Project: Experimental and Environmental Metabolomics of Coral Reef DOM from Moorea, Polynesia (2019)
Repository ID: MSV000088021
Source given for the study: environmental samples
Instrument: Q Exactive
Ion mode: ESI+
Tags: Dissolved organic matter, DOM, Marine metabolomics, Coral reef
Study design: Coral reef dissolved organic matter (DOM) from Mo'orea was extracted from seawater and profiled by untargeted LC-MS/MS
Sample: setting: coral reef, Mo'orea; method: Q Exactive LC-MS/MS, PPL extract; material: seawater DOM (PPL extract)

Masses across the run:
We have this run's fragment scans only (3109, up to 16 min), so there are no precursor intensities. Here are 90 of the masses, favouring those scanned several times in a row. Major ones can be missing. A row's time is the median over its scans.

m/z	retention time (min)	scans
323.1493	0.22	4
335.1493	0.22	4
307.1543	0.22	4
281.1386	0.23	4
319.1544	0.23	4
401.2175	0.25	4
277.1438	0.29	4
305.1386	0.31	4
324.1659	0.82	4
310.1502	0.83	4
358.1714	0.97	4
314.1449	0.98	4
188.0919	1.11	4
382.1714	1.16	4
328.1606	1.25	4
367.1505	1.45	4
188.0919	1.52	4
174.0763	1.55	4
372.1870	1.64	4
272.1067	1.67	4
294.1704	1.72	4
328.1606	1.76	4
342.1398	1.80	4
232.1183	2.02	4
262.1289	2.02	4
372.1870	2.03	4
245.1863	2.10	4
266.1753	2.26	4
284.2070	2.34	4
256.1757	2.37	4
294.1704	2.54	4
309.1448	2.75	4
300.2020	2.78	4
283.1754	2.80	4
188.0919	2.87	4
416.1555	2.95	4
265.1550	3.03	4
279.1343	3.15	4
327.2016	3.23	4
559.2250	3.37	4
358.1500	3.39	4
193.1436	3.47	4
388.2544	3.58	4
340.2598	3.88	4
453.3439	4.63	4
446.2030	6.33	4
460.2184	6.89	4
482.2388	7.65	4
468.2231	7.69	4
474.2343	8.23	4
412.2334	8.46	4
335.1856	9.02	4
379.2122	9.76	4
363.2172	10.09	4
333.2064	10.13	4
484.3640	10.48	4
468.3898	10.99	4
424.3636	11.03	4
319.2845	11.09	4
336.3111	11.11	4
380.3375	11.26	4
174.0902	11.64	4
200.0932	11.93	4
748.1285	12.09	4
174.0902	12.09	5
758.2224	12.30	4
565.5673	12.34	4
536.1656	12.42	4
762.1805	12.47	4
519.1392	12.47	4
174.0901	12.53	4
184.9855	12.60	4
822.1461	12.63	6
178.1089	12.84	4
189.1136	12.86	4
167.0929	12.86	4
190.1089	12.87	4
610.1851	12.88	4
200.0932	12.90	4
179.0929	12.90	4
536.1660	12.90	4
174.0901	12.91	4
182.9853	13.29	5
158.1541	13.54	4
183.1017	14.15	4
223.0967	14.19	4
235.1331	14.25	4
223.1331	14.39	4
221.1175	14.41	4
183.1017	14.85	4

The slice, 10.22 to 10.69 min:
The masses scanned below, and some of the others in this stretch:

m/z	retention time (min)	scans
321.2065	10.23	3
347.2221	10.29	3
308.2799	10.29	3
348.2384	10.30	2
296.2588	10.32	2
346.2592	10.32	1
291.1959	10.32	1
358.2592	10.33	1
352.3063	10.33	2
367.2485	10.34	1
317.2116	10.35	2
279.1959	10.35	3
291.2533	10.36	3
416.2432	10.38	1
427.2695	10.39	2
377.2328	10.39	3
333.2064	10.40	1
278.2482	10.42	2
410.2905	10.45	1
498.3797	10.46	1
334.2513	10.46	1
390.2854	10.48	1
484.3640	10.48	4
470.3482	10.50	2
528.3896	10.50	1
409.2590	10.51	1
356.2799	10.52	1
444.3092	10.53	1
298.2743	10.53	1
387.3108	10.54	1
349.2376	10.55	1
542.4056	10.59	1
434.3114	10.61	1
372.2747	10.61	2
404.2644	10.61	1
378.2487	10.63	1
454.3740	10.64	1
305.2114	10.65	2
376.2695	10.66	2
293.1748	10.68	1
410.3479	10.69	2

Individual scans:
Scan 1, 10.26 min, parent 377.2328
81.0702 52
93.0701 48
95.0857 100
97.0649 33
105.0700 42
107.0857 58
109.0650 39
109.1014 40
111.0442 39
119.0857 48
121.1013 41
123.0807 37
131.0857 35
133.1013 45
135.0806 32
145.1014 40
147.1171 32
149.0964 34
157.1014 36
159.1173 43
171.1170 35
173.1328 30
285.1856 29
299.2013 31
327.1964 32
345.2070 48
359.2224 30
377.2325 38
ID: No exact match. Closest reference: 5-[5-(acetyloxymethyl)-1,2,4a-trimethyl-7-oxo-3,4,8,8a-tetrahydro-2H-naphthalen-1-yl]-3-methylpentanoic acid, CC(=O)OCC1=CC(=O)CC2C1(C)CCC(C)C2(C)CCC(C)CC(=O)O ([M+H]+ 379.2479), shifted by -2.0157 (-H2). So [M+H]+ of C22H32O5. The link is tentative.
Fragment ions:
  m/z 81.0702 C6H9+
  m/z 93.0701 C7H9+
  m/z 95.0857 C7H11+
  m/z 97.0649 C6H9O+
  m/z 105.0700 C8H9+
  m/z 107.0857 C8H11+
  m/z 109.0650 C7H9O+
  m/z 109.1014 C8H13+
  m/z 119.0857 C9H11+
  m/z 121.1013 C9H13+
  m/z 123.0807 C8H11O+
  m/z 131.0857 C10H11+
  m/z 133.1013 C10H13+
  m/z 135.0806 C9H11O+
  m/z 145.1014 C11H13+
  m/z 147.1171 C11H15+
  m/z 149.0964 C10H13O+
  m/z 157.1014 C12H13+
  m/z 159.1173 C12H15+
  m/z 171.1170 C13H15+
  m/z 173.1328 C13H17+
  m/z 299.2013 C20H27O2+
  m/z 377.2325 precursor

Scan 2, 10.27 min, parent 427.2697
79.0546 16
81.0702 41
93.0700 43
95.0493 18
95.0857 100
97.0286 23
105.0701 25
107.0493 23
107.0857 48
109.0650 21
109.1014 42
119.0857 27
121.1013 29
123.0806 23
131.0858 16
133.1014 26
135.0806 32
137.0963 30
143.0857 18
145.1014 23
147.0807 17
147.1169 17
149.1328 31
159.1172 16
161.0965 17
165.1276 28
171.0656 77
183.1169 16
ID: C23H39O7+; most likely C23H38O7 as [M+H]+. No structure assigned. Confidence 0.84.
Fragment ions:
  m/z 79.0546 C6H7+
  m/z 81.0702 C6H9+
  m/z 93.0700 C7H9+
  m/z 95.0493 C6H7O+
  m/z 95.0857 C7H11+
  m/z 97.0286 C5H5O2+
  m/z 105.0701 C8H9+
  m/z 107.0493 C7H7O+
  m/z 107.0857 C8H11+
  m/z 109.0650 C7H9O+
  m/z 109.1014 C8H13+
  m/z 119.0857 C9H11+
  m/z 121.1013 C9H13+
  m/z 123.0806 C8H11O+
  m/z 131.0858 C10H11+
  m/z 133.1014 C10H13+
  m/z 135.0806 C9H11O+
  m/z 137.0963 C9H13O+
  m/z 143.0857 C11H11+
  m/z 145.1014 C11H13+
  m/z 147.0807 C10H11O+
  m/z 147.1169 C11H15+
  m/z 149.1328 C11H17+
  m/z 159.1172 C12H15+
  m/z 161.0965 C11H13O+
  m/z 165.1276 C11H17O+
  m/z 171.0656 C8H11O4+
  m/z 183.1169 C14H15+

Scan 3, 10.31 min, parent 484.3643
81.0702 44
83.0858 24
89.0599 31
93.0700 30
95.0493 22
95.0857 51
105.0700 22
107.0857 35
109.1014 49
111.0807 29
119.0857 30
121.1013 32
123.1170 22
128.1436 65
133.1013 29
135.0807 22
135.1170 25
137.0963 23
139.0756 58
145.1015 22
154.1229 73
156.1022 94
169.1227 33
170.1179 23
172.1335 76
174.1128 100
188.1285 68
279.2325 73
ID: Best ion formula, uncertain: C27H50NO6+. Confidence 0.82.
Fragment ions:
  m/z 81.0702 C6H9+
  m/z 83.0858 C6H11+
  m/z 93.0700 C7H9+
  m/z 95.0493 C6H7O+
  m/z 95.0857 C7H11+
  m/z 105.0700 C8H9+
  m/z 107.0857 C8H11+
  m/z 109.1014 C8H13+
  m/z 111.0807 C7H11O+
  m/z 119.0857 C9H11+
  m/z 121.1013 C9H13+
  m/z 123.1170 C9H15+
  m/z 128.1436 C8H18N+
  m/z 133.1013 C10H13+
  m/z 135.0807 C9H11O+
  m/z 135.1170 C10H15+
  m/z 137.0963 C9H13O+
  m/z 139.0756 C8H11O2+
  m/z 145.1015 C11H13+
  m/z 154.1229 C9H16NO+
  m/z 156.1022 C8H14NO2+
  m/z 169.1227 C10H17O2+
  m/z 170.1179 C9H16NO2+
  m/z 172.1335 C9H18NO2+
  m/z 174.1128 C8H16NO3+
  m/z 188.1285 C9H18NO3+
  m/z 279.2325 C18H31O2+

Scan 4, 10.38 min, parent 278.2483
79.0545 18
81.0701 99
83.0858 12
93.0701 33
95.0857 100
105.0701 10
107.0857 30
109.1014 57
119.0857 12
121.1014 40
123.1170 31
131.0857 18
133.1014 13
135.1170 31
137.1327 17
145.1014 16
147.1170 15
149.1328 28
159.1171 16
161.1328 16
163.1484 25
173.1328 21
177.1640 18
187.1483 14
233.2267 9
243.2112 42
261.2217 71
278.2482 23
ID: The ion is C18H32NO+. Confidence 0.96.
Fragment ions:
  m/z 79.0545 C6H7+
  m/z 81.0701 C6H9+
  m/z 83.0858 C6H11+
  m/z 93.0701 C7H9+
  m/z 95.0857 C7H11+
  m/z 105.0701 C8H9+
  m/z 107.0857 C8H11+
  m/z 109.1014 C8H13+
  m/z 119.0857 C9H11+
  m/z 121.1014 C9H13+
  m/z 123.1170 C9H15+
  m/z 131.0857 C10H11+
  m/z 133.1014 C10H13+
  m/z 135.1170 C10H15+
  m/z 137.1327 C10H17+
  m/z 145.1014 C11H13+
  m/z 147.1170 C11H15+
  m/z 149.1328 C11H17+
  m/z 161.1328 C12H17+
  m/z 163.1484 C12H19+
  m/z 177.1640 C13H21+
  m/z 233.2267 C17H29+
  m/z 243.2112 C18H27+
  m/z 261.2217 C18H29O+
  m/z 278.2482 precursor

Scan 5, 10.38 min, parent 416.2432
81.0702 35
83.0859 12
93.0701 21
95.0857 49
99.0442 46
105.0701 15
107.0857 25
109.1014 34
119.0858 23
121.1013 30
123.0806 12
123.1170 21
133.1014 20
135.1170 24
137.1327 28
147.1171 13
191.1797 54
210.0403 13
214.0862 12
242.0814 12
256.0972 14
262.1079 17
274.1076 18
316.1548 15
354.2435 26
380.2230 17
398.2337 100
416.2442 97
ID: The ion is C24H34NO5+. Confidence 0.99.
Fragment ions:
  m/z 81.0702 C6H9+
  m/z 83.0859 C6H11+
  m/z 93.0701 C7H9+
  m/z 95.0857 C7H11+
  m/z 99.0442 C5H7O2+
  m/z 105.0701 C8H9+
  m/z 107.0857 C8H11+
  m/z 109.1014 C8H13+
  m/z 119.0858 C9H11+
  m/z 121.1013 C9H13+
  m/z 123.0806 C8H11O+
  m/z 123.1170 C9H15+
  m/z 133.1014 C10H13+
  m/z 135.1170 C10H15+
  m/z 137.1327 C10H17+
  m/z 147.1171 C11H15+
  m/z 191.1797 C14H23+
  m/z 210.0403 C9H8NO5+
  m/z 214.0862 C13H12NO2+
  m/z 242.0814 C14H12NO3+
  m/z 256.0972 C15H14NO3+
  m/z 262.1079 C14H16NO4+
  m/z 274.1076 C15H16NO4+
  m/z 316.1548 C18H22NO4+
  m/z 354.2435 C23H32NO2+
  m/z 380.2230 C24H30NO3+
  m/z 398.2337 C24H32NO4+
  m/z 416.2442 precursor

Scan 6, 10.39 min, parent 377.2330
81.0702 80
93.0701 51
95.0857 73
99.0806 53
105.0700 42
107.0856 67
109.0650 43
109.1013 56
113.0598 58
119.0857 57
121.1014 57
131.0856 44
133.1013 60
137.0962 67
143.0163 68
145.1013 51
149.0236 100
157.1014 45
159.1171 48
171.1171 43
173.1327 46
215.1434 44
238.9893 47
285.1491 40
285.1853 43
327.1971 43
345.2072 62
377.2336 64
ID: C22H33O5+; most likely C22H32O5 as [M+H]+. No structure assigned. Confidence 0.83.
Fragment ions:
  m/z 81.0702 C6H9+
  m/z 93.0701 C7H9+
  m/z 95.0857 C7H11+
  m/z 99.0806 C6H11O+
  m/z 105.0700 C8H9+
  m/z 107.0856 C8H11+
  m/z 109.0650 C7H9O+
  m/z 109.1013 C8H13+
  m/z 113.0598 C6H9O2+
  m/z 119.0857 C9H11+
  m/z 121.1014 C9H13+
  m/z 131.0856 C10H11+
  m/z 133.1013 C10H13+
  m/z 137.0962 C9H13O+
  m/z 145.1013 C11H13+
  m/z 149.0236 C8H5O3+
  m/z 157.1014 C12H13+
  m/z 159.1171 C12H15+
  m/z 171.1171 C13H15+
  m/z 173.1327 C13H17+
  m/z 215.1434 C15H19O+
  m/z 285.1853 C19H25O2+
  m/z 345.2072 C21H29O4+
  m/z 377.2336 precursor

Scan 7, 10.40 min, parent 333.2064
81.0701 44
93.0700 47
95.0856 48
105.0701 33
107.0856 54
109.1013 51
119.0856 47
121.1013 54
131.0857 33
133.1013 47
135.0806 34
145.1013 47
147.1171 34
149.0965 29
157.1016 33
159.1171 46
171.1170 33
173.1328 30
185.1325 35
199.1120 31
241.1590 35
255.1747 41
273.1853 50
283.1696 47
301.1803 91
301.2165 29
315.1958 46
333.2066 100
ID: The ion is C20H29O4+. Confidence 1.00.
Fragment ions:
  m/z 81.0701 C6H9+
  m/z 93.0700 C7H9+
  m/z 95.0856 C7H11+
  m/z 105.0701 C8H9+
  m/z 107.0856 C8H11+
  m/z 109.1013 C8H13+
  m/z 119.0856 C9H11+
  m/z 121.1013 C9H13+
  m/z 131.0857 C10H11+
  m/z 133.1013 C10H13+
  m/z 135.0806 C9H11O+
  m/z 145.1013 C11H13+
  m/z 147.1171 C11H15+
  m/z 149.0965 C10H13O+
  m/z 157.1016 C12H13+
  m/z 159.1171 C12H15+
  m/z 171.1170 C13H15+
  m/z 173.1328 C13H17+
  m/z 185.1325 C14H17+
  m/z 199.1120 C14H15O+
  m/z 241.1590 C17H21O+
  m/z 255.1747 C18H23O+
  m/z 273.1853 C18H25O2+
  m/z 283.1696 C19H23O2+
  m/z 301.1803 C19H25O3+
  m/z 315.1958 C20H27O3+
  m/z 333.2066 precursor

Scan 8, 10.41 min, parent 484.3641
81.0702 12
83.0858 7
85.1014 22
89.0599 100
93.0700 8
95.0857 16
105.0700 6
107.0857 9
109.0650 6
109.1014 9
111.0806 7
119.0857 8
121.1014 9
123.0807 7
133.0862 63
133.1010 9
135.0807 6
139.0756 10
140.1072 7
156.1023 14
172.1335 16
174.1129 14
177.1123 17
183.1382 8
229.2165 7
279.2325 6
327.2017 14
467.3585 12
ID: C27H50NO6+; most likely C27H49NO6 as [M+H]+. No structure assigned. A better scan would help confirm this. Confidence 0.78.
Fragment ions:
  m/z 81.0702 C6H9+
  m/z 83.0858 C6H11+
  m/z 85.1014 C6H13+
  m/z 93.0700 C7H9+
  m/z 95.0857 C7H11+
  m/z 105.0700 C8H9+
  m/z 107.0857 C8H11+
  m/z 109.0650 C7H9O+
  m/z 109.1014 C8H13+
  m/z 111.0806 C7H11O+
  m/z 119.0857 C9H11+
  m/z 121.1014 C9H13+
  m/z 123.0807 C8H11O+
  m/z 133.1010 C10H13+
  m/z 135.0807 C9H11O+
  m/z 139.0756 C8H11O2+
  m/z 140.1072 C8H14NO+
  m/z 156.1023 C8H14NO2+
  m/z 172.1335 C9H18NO2+
  m/z 174.1129 C8H16NO3+
  m/z 183.1382 C11H19O2+
  m/z 229.2165 C14H29O2+
  m/z 279.2325 C18H31O2+

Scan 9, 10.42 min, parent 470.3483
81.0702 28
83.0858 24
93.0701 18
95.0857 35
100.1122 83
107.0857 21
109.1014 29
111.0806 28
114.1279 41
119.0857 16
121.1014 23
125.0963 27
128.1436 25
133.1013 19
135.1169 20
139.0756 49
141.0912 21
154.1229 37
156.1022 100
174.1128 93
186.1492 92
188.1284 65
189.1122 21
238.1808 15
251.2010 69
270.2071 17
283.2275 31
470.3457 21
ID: The ion is C26H48NO6+. Confidence 0.96.
Fragment ions:
  m/z 81.0702 C6H9+
  m/z 83.0858 C6H11+
  m/z 93.0701 C7H9+
  m/z 95.0857 C7H11+
  m/z 100.1122 C6H14N+
  m/z 107.0857 C8H11+
  m/z 109.1014 C8H13+
  m/z 111.0806 C7H11O+
  m/z 114.1279 C7H16N+
  m/z 119.0857 C9H11+
  m/z 121.1014 C9H13+
  m/z 125.0963 C8H13O+
  m/z 128.1436 C8H18N+
  m/z 133.1013 C10H13+
  m/z 135.1169 C10H15+
  m/z 139.0756 C8H11O2+
  m/z 141.0912 C8H13O2+
  m/z 154.1229 C9H16NO+
  m/z 156.1022 C8H14NO2+
  m/z 174.1128 C8H16NO3+
  m/z 186.1492 C10H20NO2+
  m/z 188.1284 C9H18NO3+
  m/z 189.1122 C9H17O4+
  m/z 238.1808 C14H24NO2+
  m/z 251.2010 C16H27O2+
  m/z 270.2071 C15H28NO3+
  m/z 283.2275 C17H31O3+
  m/z 470.3457 precursor

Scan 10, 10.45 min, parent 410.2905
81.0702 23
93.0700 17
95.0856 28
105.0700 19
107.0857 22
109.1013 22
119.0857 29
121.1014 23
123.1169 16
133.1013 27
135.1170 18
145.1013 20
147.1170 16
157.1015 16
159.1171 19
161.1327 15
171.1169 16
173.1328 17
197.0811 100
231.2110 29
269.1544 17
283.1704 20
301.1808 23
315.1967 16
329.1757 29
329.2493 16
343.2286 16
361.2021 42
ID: C23H40NO5+; most likely C23H36O5 as [M+NH4]+. No structure assigned. Confidence 0.88.
Fragment ions:
  m/z 81.0702 C6H9+
  m/z 93.0700 C7H9+
  m/z 95.0856 C7H11+
  m/z 105.0700 C8H9+
  m/z 107.0857 C8H11+
  m/z 109.1013 C8H13+
  m/z 119.0857 C9H11+
  m/z 121.1014 C9H13+
  m/z 123.1169 C9H15+
  m/z 133.1013 C10H13+
  m/z 135.1170 C10H15+
  m/z 145.1013 C11H13+
  m/z 147.1170 C11H15+
  m/z 157.1015 C12H13+
  m/z 159.1171 C12H15+
  m/z 161.1327 C12H17+
  m/z 171.1169 C13H15+
  m/z 173.1328 C13H17+
  m/z 197.0811 C10H13O4+
  m/z 231.2110 C17H27+
  m/z 315.1967 C20H27O3+

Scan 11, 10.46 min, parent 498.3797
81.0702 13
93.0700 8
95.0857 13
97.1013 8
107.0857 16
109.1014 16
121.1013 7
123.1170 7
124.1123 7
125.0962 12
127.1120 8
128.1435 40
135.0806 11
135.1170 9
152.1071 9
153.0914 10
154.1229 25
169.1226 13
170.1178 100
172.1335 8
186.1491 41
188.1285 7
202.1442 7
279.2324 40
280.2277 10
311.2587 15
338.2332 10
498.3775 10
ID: C28H52NO6+; most likely C28H51NO6 as [M+H]+. No structure assigned. Confidence 0.85.
Fragment ions:
  m/z 81.0702 C6H9+
  m/z 93.0700 C7H9+
  m/z 95.0857 C7H11+
  m/z 97.1013 C7H13+
  m/z 107.0857 C8H11+
  m/z 109.1014 C8H13+
  m/z 121.1013 C9H13+
  m/z 123.1170 C9H15+
  m/z 124.1123 C8H14N+
  m/z 125.0962 C8H13O+
  m/z 127.1120 C8H15O+
  m/z 128.1435 C8H18N+
  m/z 135.0806 C9H11O+
  m/z 135.1170 C10H15+
  m/z 152.1071 C9H14NO+
  m/z 153.0914 C9H13O2+
  m/z 154.1229 C9H16NO+
  m/z 169.1226 C10H17O2+
  m/z 170.1178 C9H16NO2+
  m/z 172.1335 C9H18NO2+
  m/z 186.1491 C10H20NO2+
  m/z 188.1285 C9H18NO3+
  m/z 202.1442 C10H20NO3+
  m/z 279.2324 C18H31O2+
  m/z 280.2277 C17H30NO2+
  m/z 311.2587 C19H35O3+
  m/z 338.2332 C19H32NO4+
  m/z 498.3775 precursor

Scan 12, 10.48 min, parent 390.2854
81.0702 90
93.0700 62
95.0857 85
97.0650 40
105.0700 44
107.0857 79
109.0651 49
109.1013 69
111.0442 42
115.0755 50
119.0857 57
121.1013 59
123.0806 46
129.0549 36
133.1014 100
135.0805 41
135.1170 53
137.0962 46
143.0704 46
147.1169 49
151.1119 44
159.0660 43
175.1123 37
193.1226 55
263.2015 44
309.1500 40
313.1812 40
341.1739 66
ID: C20H40NO6+; most likely C20H36O6 as [M+NH4]+. No structure assigned. Confidence 0.83.
Fragment ions:
  m/z 81.0702 C6H9+
  m/z 93.0700 C7H9+
  m/z 95.0857 C7H11+
  m/z 97.0650 C6H9O+
  m/z 105.0700 C8H9+
  m/z 107.0857 C8H11+
  m/z 109.0651 C7H9O+
  m/z 109.1013 C8H13+
  m/z 111.0442 C6H7O2+
  m/z 115.0755 C6H11O2+
  m/z 119.0857 C9H11+
  m/z 121.1013 C9H13+
  m/z 123.0806 C8H11O+
  m/z 129.0549 C6H9O3+
  m/z 133.1014 C10H13+
  m/z 135.0805 C9H11O+
  m/z 135.1170 C10H15+
  m/z 137.0962 C9H13O+
  m/z 143.0704 C7H11O3+
  m/z 147.1169 C11H15+
  m/z 151.1119 C10H15O+
  m/z 159.0660 C7H11O4+
  m/z 175.1123 C12H15O+
  m/z 193.1226 C12H17O2+
  m/z 263.2015 C17H27O2+

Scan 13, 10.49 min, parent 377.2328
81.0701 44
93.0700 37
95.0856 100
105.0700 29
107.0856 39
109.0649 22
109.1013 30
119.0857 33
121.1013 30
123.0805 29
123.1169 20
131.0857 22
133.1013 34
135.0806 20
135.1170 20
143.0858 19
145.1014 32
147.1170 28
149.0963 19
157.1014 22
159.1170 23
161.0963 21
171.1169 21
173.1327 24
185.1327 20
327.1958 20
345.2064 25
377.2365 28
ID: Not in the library, but it fragments like 5-[5-(acetyloxymethyl)-1,2,4a-trimethyl-7-oxo-3,4,8,8a-tetrahydro-2H-naphthalen-1-yl]-3-methylpentanoic acid (CC(=O)OCC1=CC(=O)CC2C1(C)CCC(C)C2(C)CCC(C)CC(=O)O) offset by -2.0157 = -H2. Formula C22H32O5, [M+H]+. The formula is firmer than the structure.
Fragment ions:
  m/z 81.0701 C6H9+
  m/z 93.0700 C7H9+
  m/z 95.0856 C7H11+
  m/z 105.0700 C8H9+
  m/z 107.0856 C8H11+
  m/z 109.0649 C7H9O+
  m/z 109.1013 C8H13+
  m/z 119.0857 C9H11+
  m/z 121.1013 C9H13+
  m/z 123.0805 C8H11O+
  m/z 123.1169 C9H15+
  m/z 131.0857 C10H11+
  m/z 133.1013 C10H13+
  m/z 135.0806 C9H11O+
  m/z 135.1170 C10H15+
  m/z 143.0858 C11H11+
  m/z 145.1014 C11H13+
  m/z 147.1170 C11H15+
  m/z 149.0963 C10H13O+
  m/z 157.1014 C12H13+
  m/z 159.1170 C12H15+
  m/z 161.0963 C11H13O+
  m/z 171.1169 C13H15+
  m/z 173.1327 C13H17+
  m/z 185.1327 C14H17+
  m/z 377.2365 precursor

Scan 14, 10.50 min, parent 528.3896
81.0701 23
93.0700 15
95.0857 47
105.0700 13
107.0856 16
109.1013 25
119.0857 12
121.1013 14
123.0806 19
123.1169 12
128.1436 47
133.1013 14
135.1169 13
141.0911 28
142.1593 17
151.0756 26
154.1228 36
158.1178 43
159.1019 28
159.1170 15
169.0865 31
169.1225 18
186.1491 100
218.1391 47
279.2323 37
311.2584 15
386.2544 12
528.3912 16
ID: C29H54NO7+; most likely C29H53NO7 as [M+H]+. No structure assigned. Confidence 0.70.
Fragment ions:
  m/z 81.0701 C6H9+
  m/z 93.0700 C7H9+
  m/z 95.0857 C7H11+
  m/z 105.0700 C8H9+
  m/z 107.0856 C8H11+
  m/z 109.1013 C8H13+
  m/z 119.0857 C9H11+
  m/z 121.1013 C9H13+
  m/z 123.0806 C8H11O+
  m/z 123.1169 C9H15+
  m/z 128.1436 C8H18N+
  m/z 133.1013 C10H13+
  m/z 135.1169 C10H15+
  m/z 141.0911 C8H13O2+
  m/z 142.1593 C9H20N+
  m/z 151.0756 C9H11O2+
  m/z 154.1228 C9H16NO+
  m/z 158.1178 C8H16NO2+
  m/z 159.1019 C8H15O3+
  m/z 159.1170 C12H15+
  m/z 169.0865 C9H13O3+
  m/z 169.1225 C10H17O2+
  m/z 186.1491 C10H20NO2+
  m/z 218.1391 C10H20NO4+
  m/z 279.2323 C18H31O2+
  m/z 311.2584 C19H35O3+
  m/z 386.2544 C20H36NO6+
  m/z 528.3912 precursor

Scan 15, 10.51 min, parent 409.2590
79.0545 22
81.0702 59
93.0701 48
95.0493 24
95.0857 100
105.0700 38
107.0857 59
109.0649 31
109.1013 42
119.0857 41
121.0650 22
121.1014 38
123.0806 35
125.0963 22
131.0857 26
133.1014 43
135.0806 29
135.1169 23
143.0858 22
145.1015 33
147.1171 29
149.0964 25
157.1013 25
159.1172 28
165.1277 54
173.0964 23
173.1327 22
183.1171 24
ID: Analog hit: 5-[5-(acetyloxymethyl)-1,2,4a-trimethyl-7-oxo-3,4,8,8a-tetrahydro-2H-naphthalen-1-yl]-3-methylpentanoic acid | CC(=O)OCC1=CC(=O)CC2C1(C)CCC(C)C2(C)CCC(C)CC(=O)O | [M+H]+ | delta +30.0106 | +CH2O. Likely C23H36O6, observed as [M+H]+. The formula is firmer than the structure.
Fragment ions:
  m/z 79.0545 C6H7+
  m/z 81.0702 C6H9+
  m/z 93.0701 C7H9+
  m/z 95.0493 C6H7O+
  m/z 95.0857 C7H11+
  m/z 105.0700 C8H9+
  m/z 107.0857 C8H11+
  m/z 109.0649 C7H9O+
  m/z 109.1013 C8H13+
  m/z 119.0857 C9H11+
  m/z 121.0650 C8H9O+
  m/z 121.1014 C9H13+
  m/z 123.0806 C8H11O+
  m/z 125.0963 C8H13O+
  m/z 131.0857 C10H11+
  m/z 133.1014 C10H13+
  m/z 135.0806 C9H11O+
  m/z 135.1169 C10H15+
  m/z 143.0858 C11H11+
  m/z 145.1015 C11H13+
  m/z 147.1171 C11H15+
  m/z 149.0964 C10H13O+
  m/z 157.1013 C12H13+
  m/z 159.1172 C12H15+
  m/z 165.1277 C11H17O+
  m/z 173.0964 C12H13O+
  m/z 173.1327 C13H17+

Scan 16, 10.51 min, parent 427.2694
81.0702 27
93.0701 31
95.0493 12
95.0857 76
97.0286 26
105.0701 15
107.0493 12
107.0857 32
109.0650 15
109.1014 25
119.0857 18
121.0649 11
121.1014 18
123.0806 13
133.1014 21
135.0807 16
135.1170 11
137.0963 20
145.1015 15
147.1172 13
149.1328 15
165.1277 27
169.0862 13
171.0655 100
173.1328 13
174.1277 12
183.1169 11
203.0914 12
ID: The ion is C23H39O7+. Confidence 1.00.
Fragment ions:
  m/z 81.0702 C6H9+
  m/z 93.0701 C7H9+
  m/z 95.0493 C6H7O+
  m/z 95.0857 C7H11+
  m/z 97.0286 C5H5O2+
  m/z 105.0701 C8H9+
  m/z 107.0493 C7H7O+
  m/z 107.0857 C8H11+
  m/z 109.0650 C7H9O+
  m/z 109.1014 C8H13+
  m/z 119.0857 C9H11+
  m/z 121.0649 C8H9O+
  m/z 121.1014 C9H13+
  m/z 123.0806 C8H11O+
  m/z 133.1014 C10H13+
  m/z 135.0807 C9H11O+
  m/z 135.1170 C10H15+
  m/z 137.0963 C9H13O+
  m/z 145.1015 C11H13+
  m/z 147.1172 C11H15+
  m/z 149.1328 C11H17+
  m/z 165.1277 C11H17O+
  m/z 169.0862 C9H13O3+
  m/z 171.0655 C8H11O4+
  m/z 173.1328 C13H17+
  m/z 183.1169 C14H15+
  m/z 203.0914 C9H15O5+

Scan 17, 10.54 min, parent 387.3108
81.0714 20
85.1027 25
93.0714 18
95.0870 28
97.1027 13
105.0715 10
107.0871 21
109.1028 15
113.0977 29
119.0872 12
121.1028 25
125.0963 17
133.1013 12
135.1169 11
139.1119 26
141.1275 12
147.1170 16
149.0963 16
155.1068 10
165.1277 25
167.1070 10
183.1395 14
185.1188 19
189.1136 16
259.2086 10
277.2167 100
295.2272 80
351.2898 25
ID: Mass differences fit 2 H2O to 351.2898. Small ions: 167.1070 C10H15O2+, 165.1277 C11H17O+, 155.1068 C9H15O2+, 149.0963 C10H13O+, 147.1170 C11H15+, 141.1275 C9H17O+, 139.1119 C9H15O+, 135.1169 C10H15+, 133.1013 C10H13+, 125.0963 C8H13O+. No confident formula. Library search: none.

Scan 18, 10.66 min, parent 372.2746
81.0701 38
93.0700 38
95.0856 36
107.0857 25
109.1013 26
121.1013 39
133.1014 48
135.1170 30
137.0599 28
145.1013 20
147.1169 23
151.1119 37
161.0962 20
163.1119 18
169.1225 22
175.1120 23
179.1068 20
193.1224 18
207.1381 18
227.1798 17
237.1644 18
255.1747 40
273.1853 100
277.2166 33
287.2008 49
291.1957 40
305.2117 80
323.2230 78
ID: The ion is C20H38NO5+. Confidence 1.00.
Fragment ions:
  m/z 81.0701 C6H9+
  m/z 93.0700 C7H9+
  m/z 95.0856 C7H11+
  m/z 107.0857 C8H11+
  m/z 109.1013 C8H13+
  m/z 121.1013 C9H13+
  m/z 133.1014 C10H13+
  m/z 135.1170 C10H15+
  m/z 137.0599 C8H9O2+
  m/z 145.1013 C11H13+
  m/z 147.1169 C11H15+
  m/z 151.1119 C10H15O+
  m/z 161.0962 C11H13O+
  m/z 163.1119 C11H15O+
  m/z 169.1225 C10H17O2+
  m/z 175.1120 C12H15O+
  m/z 179.1068 C11H15O2+
  m/z 193.1224 C12H17O2+
  m/z 227.1798 C17H23+
  m/z 255.1747 C18H23O+
  m/z 273.1853 C18H25O2+
  m/z 277.2166 C18H29O2+
  m/z 287.2008 C19H27O2+
  m/z 291.1957 C18H27O3+
  m/z 305.2117 C19H29O3+
  m/z 323.2230 C19H31O4+

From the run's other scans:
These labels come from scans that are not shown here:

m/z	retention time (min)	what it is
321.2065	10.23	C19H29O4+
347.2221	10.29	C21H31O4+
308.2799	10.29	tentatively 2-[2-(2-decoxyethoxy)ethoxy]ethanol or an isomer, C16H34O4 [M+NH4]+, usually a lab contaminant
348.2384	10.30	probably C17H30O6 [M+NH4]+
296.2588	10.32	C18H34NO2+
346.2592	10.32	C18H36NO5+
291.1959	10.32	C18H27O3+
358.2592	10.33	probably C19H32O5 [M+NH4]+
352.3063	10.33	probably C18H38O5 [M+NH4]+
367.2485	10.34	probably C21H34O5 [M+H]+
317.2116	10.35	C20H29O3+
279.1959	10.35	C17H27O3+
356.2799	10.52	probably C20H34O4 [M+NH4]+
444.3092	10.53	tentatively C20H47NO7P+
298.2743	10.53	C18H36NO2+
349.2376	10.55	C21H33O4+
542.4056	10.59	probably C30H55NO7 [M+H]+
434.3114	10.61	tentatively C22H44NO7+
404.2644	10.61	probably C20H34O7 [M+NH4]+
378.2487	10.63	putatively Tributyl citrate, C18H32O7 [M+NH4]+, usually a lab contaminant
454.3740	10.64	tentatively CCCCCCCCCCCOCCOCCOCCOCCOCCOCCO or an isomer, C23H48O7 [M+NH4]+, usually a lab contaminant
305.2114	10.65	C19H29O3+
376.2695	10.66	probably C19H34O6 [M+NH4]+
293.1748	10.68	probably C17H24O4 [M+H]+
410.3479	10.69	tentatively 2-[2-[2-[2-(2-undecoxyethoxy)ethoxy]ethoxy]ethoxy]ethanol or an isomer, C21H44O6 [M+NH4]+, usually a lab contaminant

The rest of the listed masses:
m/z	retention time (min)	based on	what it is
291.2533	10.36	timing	probably [M+H]+ of the molecule that gives 308.2799 (tentatively 2-[2-(2-decoxyethoxy)ethoxy]ethanol or an isomer), usually a lab contaminant
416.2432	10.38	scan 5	C24H34NO5+
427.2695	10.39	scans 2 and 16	probably C23H38O7 [M+H]+
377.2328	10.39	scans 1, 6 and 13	probably C22H32O5 [M+H]+
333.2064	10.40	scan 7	C20H29O4+
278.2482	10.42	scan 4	C18H32NO+
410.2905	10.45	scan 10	probably C23H36O5 [M+NH4]+
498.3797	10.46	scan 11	probably C28H51NO6 [M+H]+
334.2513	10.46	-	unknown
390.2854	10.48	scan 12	probably C20H36O6 [M+NH4]+
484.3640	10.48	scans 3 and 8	probably C27H49NO6 [M+H]+
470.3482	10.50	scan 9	C26H48NO6+
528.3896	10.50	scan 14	probably C29H53NO7 [M+H]+
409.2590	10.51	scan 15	probably C23H36O6 [M+H]+
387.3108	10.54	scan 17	unknown
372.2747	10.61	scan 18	C20H38NO5+

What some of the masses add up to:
- At 10.29 min, 2 masses probably come from one molecule, tentatively 2-[2-(2-decoxyethoxy)ethoxy]ethanol or an isomer (C16H34O4), usually a lab contaminant: 308.2799 [M+NH4]+ and 291.2533 [M+H]+.